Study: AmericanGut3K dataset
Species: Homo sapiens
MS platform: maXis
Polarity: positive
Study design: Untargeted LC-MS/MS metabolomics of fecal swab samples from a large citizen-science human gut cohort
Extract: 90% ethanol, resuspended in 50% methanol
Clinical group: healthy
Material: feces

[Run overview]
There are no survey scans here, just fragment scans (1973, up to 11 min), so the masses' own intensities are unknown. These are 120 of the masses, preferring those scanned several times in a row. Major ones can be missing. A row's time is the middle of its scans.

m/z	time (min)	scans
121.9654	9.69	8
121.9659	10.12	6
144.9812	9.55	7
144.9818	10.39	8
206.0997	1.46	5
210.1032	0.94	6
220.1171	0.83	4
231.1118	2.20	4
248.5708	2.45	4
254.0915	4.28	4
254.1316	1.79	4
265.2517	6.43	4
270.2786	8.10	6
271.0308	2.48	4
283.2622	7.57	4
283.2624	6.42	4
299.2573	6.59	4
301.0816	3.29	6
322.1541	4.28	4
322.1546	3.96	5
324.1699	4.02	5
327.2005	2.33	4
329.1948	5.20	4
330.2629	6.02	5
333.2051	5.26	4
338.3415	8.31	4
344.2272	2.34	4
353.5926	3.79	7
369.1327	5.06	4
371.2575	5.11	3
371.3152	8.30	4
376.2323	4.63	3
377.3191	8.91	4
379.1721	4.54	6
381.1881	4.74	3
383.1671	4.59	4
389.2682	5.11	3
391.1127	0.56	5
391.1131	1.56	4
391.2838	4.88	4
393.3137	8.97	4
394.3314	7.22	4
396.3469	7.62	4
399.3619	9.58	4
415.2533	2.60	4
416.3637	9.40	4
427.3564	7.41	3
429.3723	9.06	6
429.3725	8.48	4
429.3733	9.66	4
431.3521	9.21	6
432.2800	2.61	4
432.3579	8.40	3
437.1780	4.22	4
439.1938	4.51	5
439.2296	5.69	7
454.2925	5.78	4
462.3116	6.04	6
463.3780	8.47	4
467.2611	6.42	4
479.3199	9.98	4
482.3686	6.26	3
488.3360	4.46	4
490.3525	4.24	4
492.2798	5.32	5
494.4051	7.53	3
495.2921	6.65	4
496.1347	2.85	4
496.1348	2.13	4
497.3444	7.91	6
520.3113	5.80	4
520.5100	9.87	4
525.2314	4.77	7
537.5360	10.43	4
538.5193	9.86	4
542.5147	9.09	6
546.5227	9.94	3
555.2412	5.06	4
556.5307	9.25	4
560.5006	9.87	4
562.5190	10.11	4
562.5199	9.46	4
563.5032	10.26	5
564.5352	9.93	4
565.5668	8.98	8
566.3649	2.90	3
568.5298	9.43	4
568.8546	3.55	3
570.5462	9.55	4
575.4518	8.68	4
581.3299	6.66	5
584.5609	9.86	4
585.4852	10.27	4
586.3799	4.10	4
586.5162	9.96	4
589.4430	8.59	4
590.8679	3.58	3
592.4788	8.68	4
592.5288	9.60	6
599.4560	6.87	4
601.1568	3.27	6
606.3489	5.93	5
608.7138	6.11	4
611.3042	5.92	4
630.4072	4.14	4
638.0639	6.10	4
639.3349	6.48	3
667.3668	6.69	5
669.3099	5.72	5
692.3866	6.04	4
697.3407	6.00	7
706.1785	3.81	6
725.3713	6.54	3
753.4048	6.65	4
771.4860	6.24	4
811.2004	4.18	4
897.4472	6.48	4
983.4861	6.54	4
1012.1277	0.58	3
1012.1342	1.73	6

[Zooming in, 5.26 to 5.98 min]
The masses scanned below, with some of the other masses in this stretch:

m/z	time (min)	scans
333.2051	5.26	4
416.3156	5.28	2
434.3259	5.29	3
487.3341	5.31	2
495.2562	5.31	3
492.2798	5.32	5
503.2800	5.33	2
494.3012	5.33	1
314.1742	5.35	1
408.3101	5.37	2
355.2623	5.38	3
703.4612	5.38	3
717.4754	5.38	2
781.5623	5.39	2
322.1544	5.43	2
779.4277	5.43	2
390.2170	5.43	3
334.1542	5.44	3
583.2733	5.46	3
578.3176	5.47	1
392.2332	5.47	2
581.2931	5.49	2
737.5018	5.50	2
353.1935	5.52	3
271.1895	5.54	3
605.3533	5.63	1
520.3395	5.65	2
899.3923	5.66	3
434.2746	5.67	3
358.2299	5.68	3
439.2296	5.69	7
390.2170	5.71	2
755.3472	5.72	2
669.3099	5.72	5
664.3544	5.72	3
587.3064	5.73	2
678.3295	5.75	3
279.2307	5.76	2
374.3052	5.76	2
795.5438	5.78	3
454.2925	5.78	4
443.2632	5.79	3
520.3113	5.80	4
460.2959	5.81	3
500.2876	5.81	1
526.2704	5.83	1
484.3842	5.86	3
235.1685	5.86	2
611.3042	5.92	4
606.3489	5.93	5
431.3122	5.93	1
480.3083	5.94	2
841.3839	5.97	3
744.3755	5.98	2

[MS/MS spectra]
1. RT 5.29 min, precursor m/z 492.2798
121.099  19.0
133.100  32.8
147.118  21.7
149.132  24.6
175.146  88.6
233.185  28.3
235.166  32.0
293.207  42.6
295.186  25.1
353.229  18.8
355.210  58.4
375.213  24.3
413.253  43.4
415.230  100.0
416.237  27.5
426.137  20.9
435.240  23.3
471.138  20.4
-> C23H42NO10+; most likely C23H38O10 as [M+NH4]+. No structure assigned. Estimated probability 0.89.
Peak formulas, by exact mass:
- 133.100 C10H13+
- 149.132 C11H17+
- 175.146 C13H19+
- 235.166 C15H23O2+
- 353.229 C20H33O5+
- 355.210 C19H31O6+
- 375.213 C22H31O5+
- 413.253 C22H37O7+
- 415.230 C21H35O8+
- 416.237 C21H36O8+•

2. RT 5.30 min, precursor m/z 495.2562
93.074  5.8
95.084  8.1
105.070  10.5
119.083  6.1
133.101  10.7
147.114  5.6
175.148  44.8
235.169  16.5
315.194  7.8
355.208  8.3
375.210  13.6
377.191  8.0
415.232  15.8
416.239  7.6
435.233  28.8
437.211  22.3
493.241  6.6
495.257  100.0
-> Best ion formula, uncertain: C24H40NaO9+. A better scan would help confirm this. Estimated probability 0.79.
Peak formulas, by exact mass:
- 105.070 C8H9+
- 133.101 C10H13+
- 175.148 C13H19+
- 235.169 C15H23O2+
- 375.210 C20H32NaO5+
- 377.191 C19H30NaO6+
- 415.232 C21H35O8+
- 416.239 C21H36O8+•
- 435.233 C22H36NaO7+
- 495.257 precursor

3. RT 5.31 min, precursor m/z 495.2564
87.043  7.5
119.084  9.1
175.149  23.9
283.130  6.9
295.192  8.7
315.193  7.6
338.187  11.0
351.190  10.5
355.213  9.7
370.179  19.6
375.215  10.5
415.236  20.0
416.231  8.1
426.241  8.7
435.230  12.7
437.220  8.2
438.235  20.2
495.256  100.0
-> Best ion formula, uncertain: C24H40NaO9+. A better scan would help confirm this.

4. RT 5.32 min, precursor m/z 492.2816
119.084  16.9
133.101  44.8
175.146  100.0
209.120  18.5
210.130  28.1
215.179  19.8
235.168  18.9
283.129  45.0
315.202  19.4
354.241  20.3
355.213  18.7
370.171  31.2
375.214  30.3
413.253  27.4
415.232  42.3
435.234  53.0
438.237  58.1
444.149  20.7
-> Composition C23H42NO10+; not identified further. A better scan would help confirm this. Estimated probability 0.92.
Peak formulas, by exact mass:
- 133.101 C10H13+
- 175.146 C13H19+
- 209.120 C15H15N+•
- 215.179 C16H23+
- 235.168 C15H23O2+
- 355.213 C22H29NO3+•
- 370.171 C14H28NO10+
- 375.214 C22H31O5+
- 413.253 C22H37O7+
- 415.232 C21H35O8+

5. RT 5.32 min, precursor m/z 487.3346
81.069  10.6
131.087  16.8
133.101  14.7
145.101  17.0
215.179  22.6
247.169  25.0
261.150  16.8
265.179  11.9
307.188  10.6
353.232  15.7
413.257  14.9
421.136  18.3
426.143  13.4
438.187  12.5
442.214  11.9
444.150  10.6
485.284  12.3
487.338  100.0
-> Low-mass fragments fit 145.101 C11H13+, 133.101 C10H13+, 81.069 C6H9+. Formula: undetermined. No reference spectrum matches.

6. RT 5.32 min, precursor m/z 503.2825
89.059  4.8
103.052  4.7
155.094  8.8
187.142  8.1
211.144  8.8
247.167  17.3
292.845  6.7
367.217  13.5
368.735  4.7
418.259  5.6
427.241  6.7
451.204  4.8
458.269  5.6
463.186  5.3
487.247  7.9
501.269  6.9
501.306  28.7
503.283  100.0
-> Low-mass fragments fit 89.059 C4H9O2+. Formula: undetermined. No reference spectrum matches.

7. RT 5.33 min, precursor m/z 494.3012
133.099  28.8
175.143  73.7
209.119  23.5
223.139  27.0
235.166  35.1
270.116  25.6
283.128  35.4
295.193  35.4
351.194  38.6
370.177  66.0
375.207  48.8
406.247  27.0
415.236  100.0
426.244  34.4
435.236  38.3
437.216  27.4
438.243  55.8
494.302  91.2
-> Formula: undetermined. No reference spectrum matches.

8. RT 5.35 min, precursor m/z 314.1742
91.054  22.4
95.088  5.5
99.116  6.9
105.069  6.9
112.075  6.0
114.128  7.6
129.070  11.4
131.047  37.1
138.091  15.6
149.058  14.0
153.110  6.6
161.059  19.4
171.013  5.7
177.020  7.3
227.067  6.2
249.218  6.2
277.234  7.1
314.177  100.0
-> Low-mass fragments fit 129.070 C10H9+, 105.069 C8H9+, 99.116 C7H15+, 91.054 C7H7+. Formula: undetermined. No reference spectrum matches.

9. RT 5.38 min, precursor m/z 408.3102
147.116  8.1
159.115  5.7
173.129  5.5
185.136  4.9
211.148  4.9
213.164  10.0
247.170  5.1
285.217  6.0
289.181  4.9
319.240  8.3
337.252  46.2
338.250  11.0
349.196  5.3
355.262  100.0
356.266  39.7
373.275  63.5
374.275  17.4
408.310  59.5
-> C24H42NO4+; most likely C24H38O4 as [M+NH4]+. No structure assigned. Estimated probability 0.84. Class: Steroids and steroid derivatives. A better scan would help confirm this.
Peak formulas, by exact mass:
- 147.116 C11H15+
- 159.115 C12H15+
- 211.148 C16H19+
- 213.164 C16H21+
- 247.170 C16H23O2+
- 319.240 C24H31+
- 337.252 C24H33O+
- 355.262 C24H35O2+
- 408.310 precursor

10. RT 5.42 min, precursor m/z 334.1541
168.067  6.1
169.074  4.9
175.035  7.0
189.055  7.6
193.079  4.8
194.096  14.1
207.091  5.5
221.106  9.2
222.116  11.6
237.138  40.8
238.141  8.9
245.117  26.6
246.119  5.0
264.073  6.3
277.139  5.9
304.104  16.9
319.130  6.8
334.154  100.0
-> Best ion formula, uncertain: C20H20N3O2+. Estimated probability 0.65.
Peak formulas, by exact mass:
- 168.067 C11H8N2+•
- 169.074 C11H9N2+
- 194.096 C14H12N+
- 207.091 C14H11N2+
- 221.106 C15H13N2+
- 237.138 C16H17N2+
- 245.117 C18H15N+•
- 304.104 C18H14N3O2+
- 319.130 C19H17N3O2+•
- 334.154 precursor

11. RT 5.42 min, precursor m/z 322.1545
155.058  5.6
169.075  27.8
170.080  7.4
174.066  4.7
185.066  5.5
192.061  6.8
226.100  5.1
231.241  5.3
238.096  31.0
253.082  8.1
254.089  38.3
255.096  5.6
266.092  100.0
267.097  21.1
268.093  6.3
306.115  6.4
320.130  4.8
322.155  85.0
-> C19H20N3O2+; most likely C19H19N3O2 as [M+H]+. No structure assigned. Estimated probability 0.92.
Peak formulas, by exact mass:
- 155.058 C10H7N2+
- 169.075 C11H9N2+
- 238.096 C14H12N3O+
- 266.092 C15H12N3O2+
- 322.155 precursor

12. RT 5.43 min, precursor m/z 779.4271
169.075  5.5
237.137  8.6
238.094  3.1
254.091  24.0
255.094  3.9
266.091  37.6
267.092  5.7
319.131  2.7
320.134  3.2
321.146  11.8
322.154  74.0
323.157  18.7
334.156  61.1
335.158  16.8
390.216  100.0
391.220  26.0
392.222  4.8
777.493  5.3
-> Composition C48H55N6O4+; not identified further. Estimated probability 0.98. Class: Indoles and derivatives.
Peak formulas, by exact mass:
- 169.075 C11H9N2+
- 237.137 C16H17N2+
- 254.091 C14H12N3O2+
- 266.091 C15H12N3O2+
- 322.154 C19H20N3O2+
- 390.216 C24H28N3O2+

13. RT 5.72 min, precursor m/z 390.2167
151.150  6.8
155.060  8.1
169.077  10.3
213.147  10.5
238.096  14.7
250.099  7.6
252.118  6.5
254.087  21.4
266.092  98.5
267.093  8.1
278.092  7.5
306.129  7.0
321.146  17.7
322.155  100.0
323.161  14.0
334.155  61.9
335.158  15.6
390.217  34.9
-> C24H28N3O2+; most likely C24H27N3O2 as [M+H]+. No structure assigned. Estimated probability 0.93. Class: Indoles and derivatives.
Possible structures for C24H27N3O2 [M+H]+ (probability):
- 11% C=CC(C)(C)c1[nH]c2c(CC=C(C)C)cccc2c1C=c1nc(O)c(=C)[nH]c1=O
- 10% C=CC(C)(C)c1[nH]c2cc(CC=C(C)C)ccc2c1C=c1nc(O)c(=C)nc1O
- 7% C=CC(C)(C)c1[nH]c2ccc(CC=C(C)C)cc2c1C=c1nc(O)c(=C)[nH]c1=O
- 72% something else
Peak formulas, by exact mass:
- 155.060 C10H7N2+
- 238.096 C14H12N3O+
- 266.092 C15H12N3O2+
- 278.092 C16H12N3O2+
- 321.146 C19H19N3O2+•
- 334.155 C20H20N3O2+
- 390.217 precursor

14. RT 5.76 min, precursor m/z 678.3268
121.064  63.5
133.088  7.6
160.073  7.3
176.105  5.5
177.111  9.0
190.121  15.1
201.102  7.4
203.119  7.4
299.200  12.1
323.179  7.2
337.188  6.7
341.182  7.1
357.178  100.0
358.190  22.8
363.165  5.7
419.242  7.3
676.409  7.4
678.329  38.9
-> Best ion formula, uncertain: C39H44N5O6+. Estimated probability 0.59.
Peak formulas, by exact mass:
- 121.064 C8H9O+
- 176.105 C11H14NO+
- 190.121 C12H16NO+
- 201.102 C12H13N2O+
- 299.200 C20H27O2+
- 323.179 C25H23+
- 357.178 C20H25N2O4+
- 358.190 C23H24N3O+
- 363.165 C17H23N4O5+
- 678.329 precursor

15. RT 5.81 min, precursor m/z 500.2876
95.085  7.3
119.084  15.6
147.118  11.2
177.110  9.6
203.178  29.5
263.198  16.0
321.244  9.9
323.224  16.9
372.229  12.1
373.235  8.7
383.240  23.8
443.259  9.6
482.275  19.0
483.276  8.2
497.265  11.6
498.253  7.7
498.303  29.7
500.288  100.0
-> Mass differences fit H2O to 482.275. Low-mass fragments fit 95.085 C7H11+. Formula: undetermined. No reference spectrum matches.

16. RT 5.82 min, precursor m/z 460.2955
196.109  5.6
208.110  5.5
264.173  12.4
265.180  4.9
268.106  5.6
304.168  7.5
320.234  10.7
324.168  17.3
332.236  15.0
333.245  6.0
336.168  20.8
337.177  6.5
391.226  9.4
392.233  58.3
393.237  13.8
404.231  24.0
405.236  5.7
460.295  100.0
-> C29H38N3O2+; most likely C29H37N3O2 as [M+H]+. No structure assigned. Estimated probability 0.89.
Possible structures for C29H37N3O2 [M+H]+ (probability):
- 7% C=CC(C)(C)c1[nH]c2c(C=CC(=C)C)cc(CC=C(C)C)cc2c1CC1N=C(O)C(C)N=C1O (in silico)
- 5% C=CC(C)(C)c1[nH]c2c(C=CC(=C)C)c(CC=C(C)C)ccc2c1CC1NC(=O)C(C)NC1=O (in silico)
- 3% C=CC(C)(C)c1[nH]c2ccc(C=CC(=C)C)c(CC=C(C)C)c2c1CC1NC(=O)C(C)NC1=O (in silico)
- 85% something else
Peak formulas, by exact mass:
- 208.110 C15H14N+
- 264.173 C19H22N+
- 268.106 C15H14N3O2+
- 304.168 C21H22NO+
- 324.168 C19H22N3O2+
- 332.236 C24H30N+
- 333.245 C24H31N+•
- 336.168 C20H22N3O2+
- 337.177 C20H23N3O2+•
- 391.226 C29H29N+•
- 404.231 C25H30N3O2+
- 460.295 precursor

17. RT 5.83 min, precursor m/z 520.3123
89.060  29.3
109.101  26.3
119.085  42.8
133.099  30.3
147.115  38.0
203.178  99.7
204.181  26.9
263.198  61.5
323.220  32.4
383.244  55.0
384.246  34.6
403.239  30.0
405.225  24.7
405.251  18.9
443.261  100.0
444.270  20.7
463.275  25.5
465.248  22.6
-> Composition C25H46NO10+; not identified further. A better scan would help confirm this. Estimated probability 0.91.
Peak formulas, by exact mass:
- 89.060 C4H9O2+
- 109.101 C8H13+
- 119.085 C9H11+
- 133.099 C10H13+
- 147.115 C11H15+
- 203.178 C15H23+
- 263.198 C17H27O2+
- 323.220 C19H31O4+
- 383.244 C24H33NO3+•
- 384.246 C21H36O6+•
- 405.225 C23H33O6+
- 405.251 C23H35NO5+•
- 443.261 C23H39O8+
- 444.270 C23H40O8+•

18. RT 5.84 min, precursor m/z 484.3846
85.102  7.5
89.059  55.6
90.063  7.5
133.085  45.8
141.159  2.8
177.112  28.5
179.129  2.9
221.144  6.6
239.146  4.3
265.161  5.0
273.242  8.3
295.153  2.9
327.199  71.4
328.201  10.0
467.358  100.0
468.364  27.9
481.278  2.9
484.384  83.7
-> [M+NH4]+ of C24H50O8; a weak lead is CCCCCCCCCCOCCOCCOCCOCCOCCOCCOCCO or something close to it. Estimated probability 0.57. Class: Organooxygen compounds.
Peak formulas, by exact mass:
- 89.059 C4H9O2+
- 133.085 C6H13O3+
- 177.112 C8H17O4+
- 239.146 C10H23O6+
- 327.199 C14H31O8+
- 467.358 C24H51O8+
- 484.384 precursor

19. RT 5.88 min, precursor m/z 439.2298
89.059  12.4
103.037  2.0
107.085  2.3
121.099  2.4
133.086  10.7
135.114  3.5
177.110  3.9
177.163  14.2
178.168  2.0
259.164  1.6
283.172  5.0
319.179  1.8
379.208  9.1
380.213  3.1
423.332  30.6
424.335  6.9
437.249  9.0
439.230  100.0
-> C21H36NaO8+; most likely C21H36O8 as [M+Na]+. No structure assigned. Estimated probability 0.81.
Peak formulas, by exact mass:
- 89.059 C4H9O2+
- 107.085 C8H11+
- 133.086 C6H13O3+
- 177.163 C13H21+
- 259.164 C15H24NaO2+
- 283.172 C12H27O7+
- 379.208 C19H32NaO6+
- 439.230 precursor

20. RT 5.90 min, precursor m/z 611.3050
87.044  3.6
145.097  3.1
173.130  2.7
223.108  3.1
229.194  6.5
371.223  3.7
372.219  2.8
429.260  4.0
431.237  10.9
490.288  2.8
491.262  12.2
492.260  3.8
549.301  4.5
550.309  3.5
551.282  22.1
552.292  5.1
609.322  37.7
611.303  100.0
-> Best ion formula, uncertain: C29H48NaO12+. A better scan would help confirm this. Estimated probability 0.78.
Peak formulas, by exact mass:
- 87.044 C4H7O2+
- 223.108 C14H16NaO+
- 229.194 C17H25+
- 371.223 C16H35O9+
- 431.237 C23H36NaO6+
- 549.301 C28H46NaO9+
- 552.292 C29H44O10+•
- 611.303 precursor

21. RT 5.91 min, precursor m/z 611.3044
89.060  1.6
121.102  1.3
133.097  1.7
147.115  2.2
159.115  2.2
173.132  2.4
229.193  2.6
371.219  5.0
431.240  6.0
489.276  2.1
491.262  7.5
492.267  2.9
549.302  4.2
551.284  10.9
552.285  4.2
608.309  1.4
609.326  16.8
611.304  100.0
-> Best ion formula, uncertain: C29H48NaO12+. A better scan would help confirm this. Estimated probability 0.81.
Peak formulas, by exact mass:
- 89.060 C4H9O2+
- 147.115 C11H15+
- 173.132 C13H17+
- 371.219 C21H32NaO4+
- 431.240 C23H36NaO6+
- 489.276 C26H42NaO7+
- 549.302 C28H46NaO9+
- 551.284 C29H43O10+
- 611.304 precursor

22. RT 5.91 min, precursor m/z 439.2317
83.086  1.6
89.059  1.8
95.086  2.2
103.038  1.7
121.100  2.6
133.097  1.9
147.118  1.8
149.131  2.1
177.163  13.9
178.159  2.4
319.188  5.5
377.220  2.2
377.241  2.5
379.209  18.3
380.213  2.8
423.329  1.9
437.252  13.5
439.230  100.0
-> Best ion formula, uncertain: C21H36NaO8+. A better scan would help confirm this. Estimated probability 0.87.
Peak formulas, by exact mass:
- 83.086 C6H11+
- 89.059 C4H9O2+
- 103.038 C4H7O3+
- 121.100 C9H13+
- 149.131 C11H17+
- 177.163 C13H21+
- 439.230 precursor

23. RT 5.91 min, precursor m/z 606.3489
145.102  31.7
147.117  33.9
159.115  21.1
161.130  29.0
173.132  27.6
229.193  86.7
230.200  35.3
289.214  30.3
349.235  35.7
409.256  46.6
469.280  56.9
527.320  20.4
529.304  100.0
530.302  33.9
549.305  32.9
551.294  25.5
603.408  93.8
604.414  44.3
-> Best ion formula, uncertain: C29H52NO12+. A better scan would help confirm this. Estimated probability 0.77.
Peak formulas, by exact mass:
- 147.117 C11H15+
- 159.115 C12H15+
- 173.132 C13H17+
- 229.193 C17H25+
- 289.214 C19H29O2+
- 349.235 C21H33O4+
- 409.256 C23H37O6+
- 527.320 C28H47O9+
- 530.302 C27H46O10+•
- 551.294 C25H45NO12+•

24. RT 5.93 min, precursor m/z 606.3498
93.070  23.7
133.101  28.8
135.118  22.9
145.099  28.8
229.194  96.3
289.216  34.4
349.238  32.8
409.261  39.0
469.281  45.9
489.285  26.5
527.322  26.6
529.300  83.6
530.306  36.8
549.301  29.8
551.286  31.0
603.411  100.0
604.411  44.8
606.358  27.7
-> Best ion formula, uncertain: C29H52NO12+. A better scan would help confirm this. Estimated probability 0.75.
Peak formulas, by exact mass:
- 93.070 C7H9+
- 133.101 C10H13+
- 229.194 C17H25+
- 289.216 C19H29O2+
- 409.261 C26H35NO3+•
- 527.322 C28H47O9+
- 529.300 C27H45O10+

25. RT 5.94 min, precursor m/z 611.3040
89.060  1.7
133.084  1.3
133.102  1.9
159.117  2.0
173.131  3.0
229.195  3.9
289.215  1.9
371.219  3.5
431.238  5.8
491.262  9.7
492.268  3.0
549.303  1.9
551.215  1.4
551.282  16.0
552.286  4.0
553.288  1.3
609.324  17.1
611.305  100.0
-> Best ion formula, uncertain: C29H48NaO12+. A better scan would help confirm this. Estimated probability 0.77.
Peak formulas, by exact mass:
- 89.060 C4H9O2+
- 133.084 C6H13O3+
- 133.102 C10H13+
- 159.117 C12H15+
- 173.131 C13H17+
- 229.195 C17H25+
- 289.215 C19H29O2+
- 371.219 C21H32NaO4+
- 431.238 C23H36NaO6+
- 549.303 C28H46NaO9+
- 611.305 precursor

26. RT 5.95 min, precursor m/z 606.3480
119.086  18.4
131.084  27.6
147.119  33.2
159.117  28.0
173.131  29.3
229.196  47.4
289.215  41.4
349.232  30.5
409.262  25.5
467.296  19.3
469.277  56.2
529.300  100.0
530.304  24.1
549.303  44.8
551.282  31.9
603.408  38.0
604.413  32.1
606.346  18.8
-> Best ion formula, uncertain: C29H52NO12+. A better scan would help confirm this. Estimated probability 0.80.
Peak formulas, by exact mass:
- 119.086 C9H11+
- 131.084 C10H11+
- 173.131 C13H17+
- 289.215 C19H29O2+
- 467.296 C26H43O7+
- 469.277 C25H41O8+
- 529.300 C27H45O10+
- 606.346 precursor

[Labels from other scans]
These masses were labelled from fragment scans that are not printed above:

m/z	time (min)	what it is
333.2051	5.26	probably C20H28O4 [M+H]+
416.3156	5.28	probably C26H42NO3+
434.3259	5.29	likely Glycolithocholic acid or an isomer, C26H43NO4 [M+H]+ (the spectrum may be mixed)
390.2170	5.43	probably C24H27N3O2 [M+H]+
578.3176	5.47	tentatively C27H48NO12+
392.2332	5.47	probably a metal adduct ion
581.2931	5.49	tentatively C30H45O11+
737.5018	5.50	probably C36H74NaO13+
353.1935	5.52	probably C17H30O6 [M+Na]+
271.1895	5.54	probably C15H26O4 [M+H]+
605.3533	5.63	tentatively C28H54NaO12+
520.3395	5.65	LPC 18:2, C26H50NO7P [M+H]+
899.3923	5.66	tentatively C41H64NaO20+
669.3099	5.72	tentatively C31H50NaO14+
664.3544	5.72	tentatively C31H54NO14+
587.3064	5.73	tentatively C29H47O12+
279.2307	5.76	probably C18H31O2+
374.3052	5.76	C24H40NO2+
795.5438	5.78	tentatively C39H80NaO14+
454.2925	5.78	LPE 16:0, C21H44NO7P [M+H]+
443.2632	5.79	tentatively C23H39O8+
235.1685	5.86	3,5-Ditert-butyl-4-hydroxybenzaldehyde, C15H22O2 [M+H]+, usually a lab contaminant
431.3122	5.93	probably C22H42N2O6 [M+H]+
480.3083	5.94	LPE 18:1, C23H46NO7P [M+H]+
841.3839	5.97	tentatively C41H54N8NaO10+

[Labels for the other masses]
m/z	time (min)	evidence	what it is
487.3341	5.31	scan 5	not assigned
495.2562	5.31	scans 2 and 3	tentatively C24H40NaO9+
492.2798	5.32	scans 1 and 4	probably C23H38O10 [M+NH4]+
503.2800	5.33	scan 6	not assigned
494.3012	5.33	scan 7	not assigned
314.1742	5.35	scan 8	not assigned
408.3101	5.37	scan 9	probably C24H38O4 [M+NH4]+
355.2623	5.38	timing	probably [M+H-2H2O]+ of the molecule that gives 408.3101 (C24H38O4)
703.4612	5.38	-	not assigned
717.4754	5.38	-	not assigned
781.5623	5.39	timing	probably [2M+H]+ of the molecule that gives 408.3101 (C24H38O4)
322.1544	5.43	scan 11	probably C19H19N3O2 [M+H]+
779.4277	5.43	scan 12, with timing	probably [2M+H]+ of the molecule that gives 390.2170 (C24H27N3O2)
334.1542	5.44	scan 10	tentatively C20H20N3O2+
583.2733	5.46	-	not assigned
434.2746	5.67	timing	probably [M+NH4]+ of the molecule that gives 439.2296 (C21H36O8)
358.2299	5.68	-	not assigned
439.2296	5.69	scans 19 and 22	probably C21H36O8 [M+Na]+
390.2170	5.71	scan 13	probably C24H27N3O2 [M+H]+
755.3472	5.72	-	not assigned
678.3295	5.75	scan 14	tentatively C39H44N5O6+
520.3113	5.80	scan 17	probably C25H46NO10+
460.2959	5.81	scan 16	probably C29H37N3O2 [M+H]+
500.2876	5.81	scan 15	not assigned
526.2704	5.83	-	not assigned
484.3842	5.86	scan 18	tentatively CCCCCCCCCCOCCOCCOCCOCCOCCOCCOCCO or an isomer, C24H50O8 [M+NH4]+, usually a lab contaminant
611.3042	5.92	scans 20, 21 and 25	tentatively C29H48NaO12+
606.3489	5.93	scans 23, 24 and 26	tentatively C29H52NO12+
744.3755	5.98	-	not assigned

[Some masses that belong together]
- At 5.37 min, 3 masses probably come from one molecule, C24H38O4: 408.3101 [M+NH4]+, 355.2623 [M+H-2H2O]+ and 781.5623 [2M+H]+.
- At 5.43 min, 2 masses probably come from one molecule, C24H27N3O2: 390.2170 [M+H]+ and 779.4277 [2M+H]+.
- At 5.69 min, 2 masses probably come from one molecule, C21H36O8: 439.2296 [M+Na]+ and 434.2746 [M+NH4]+.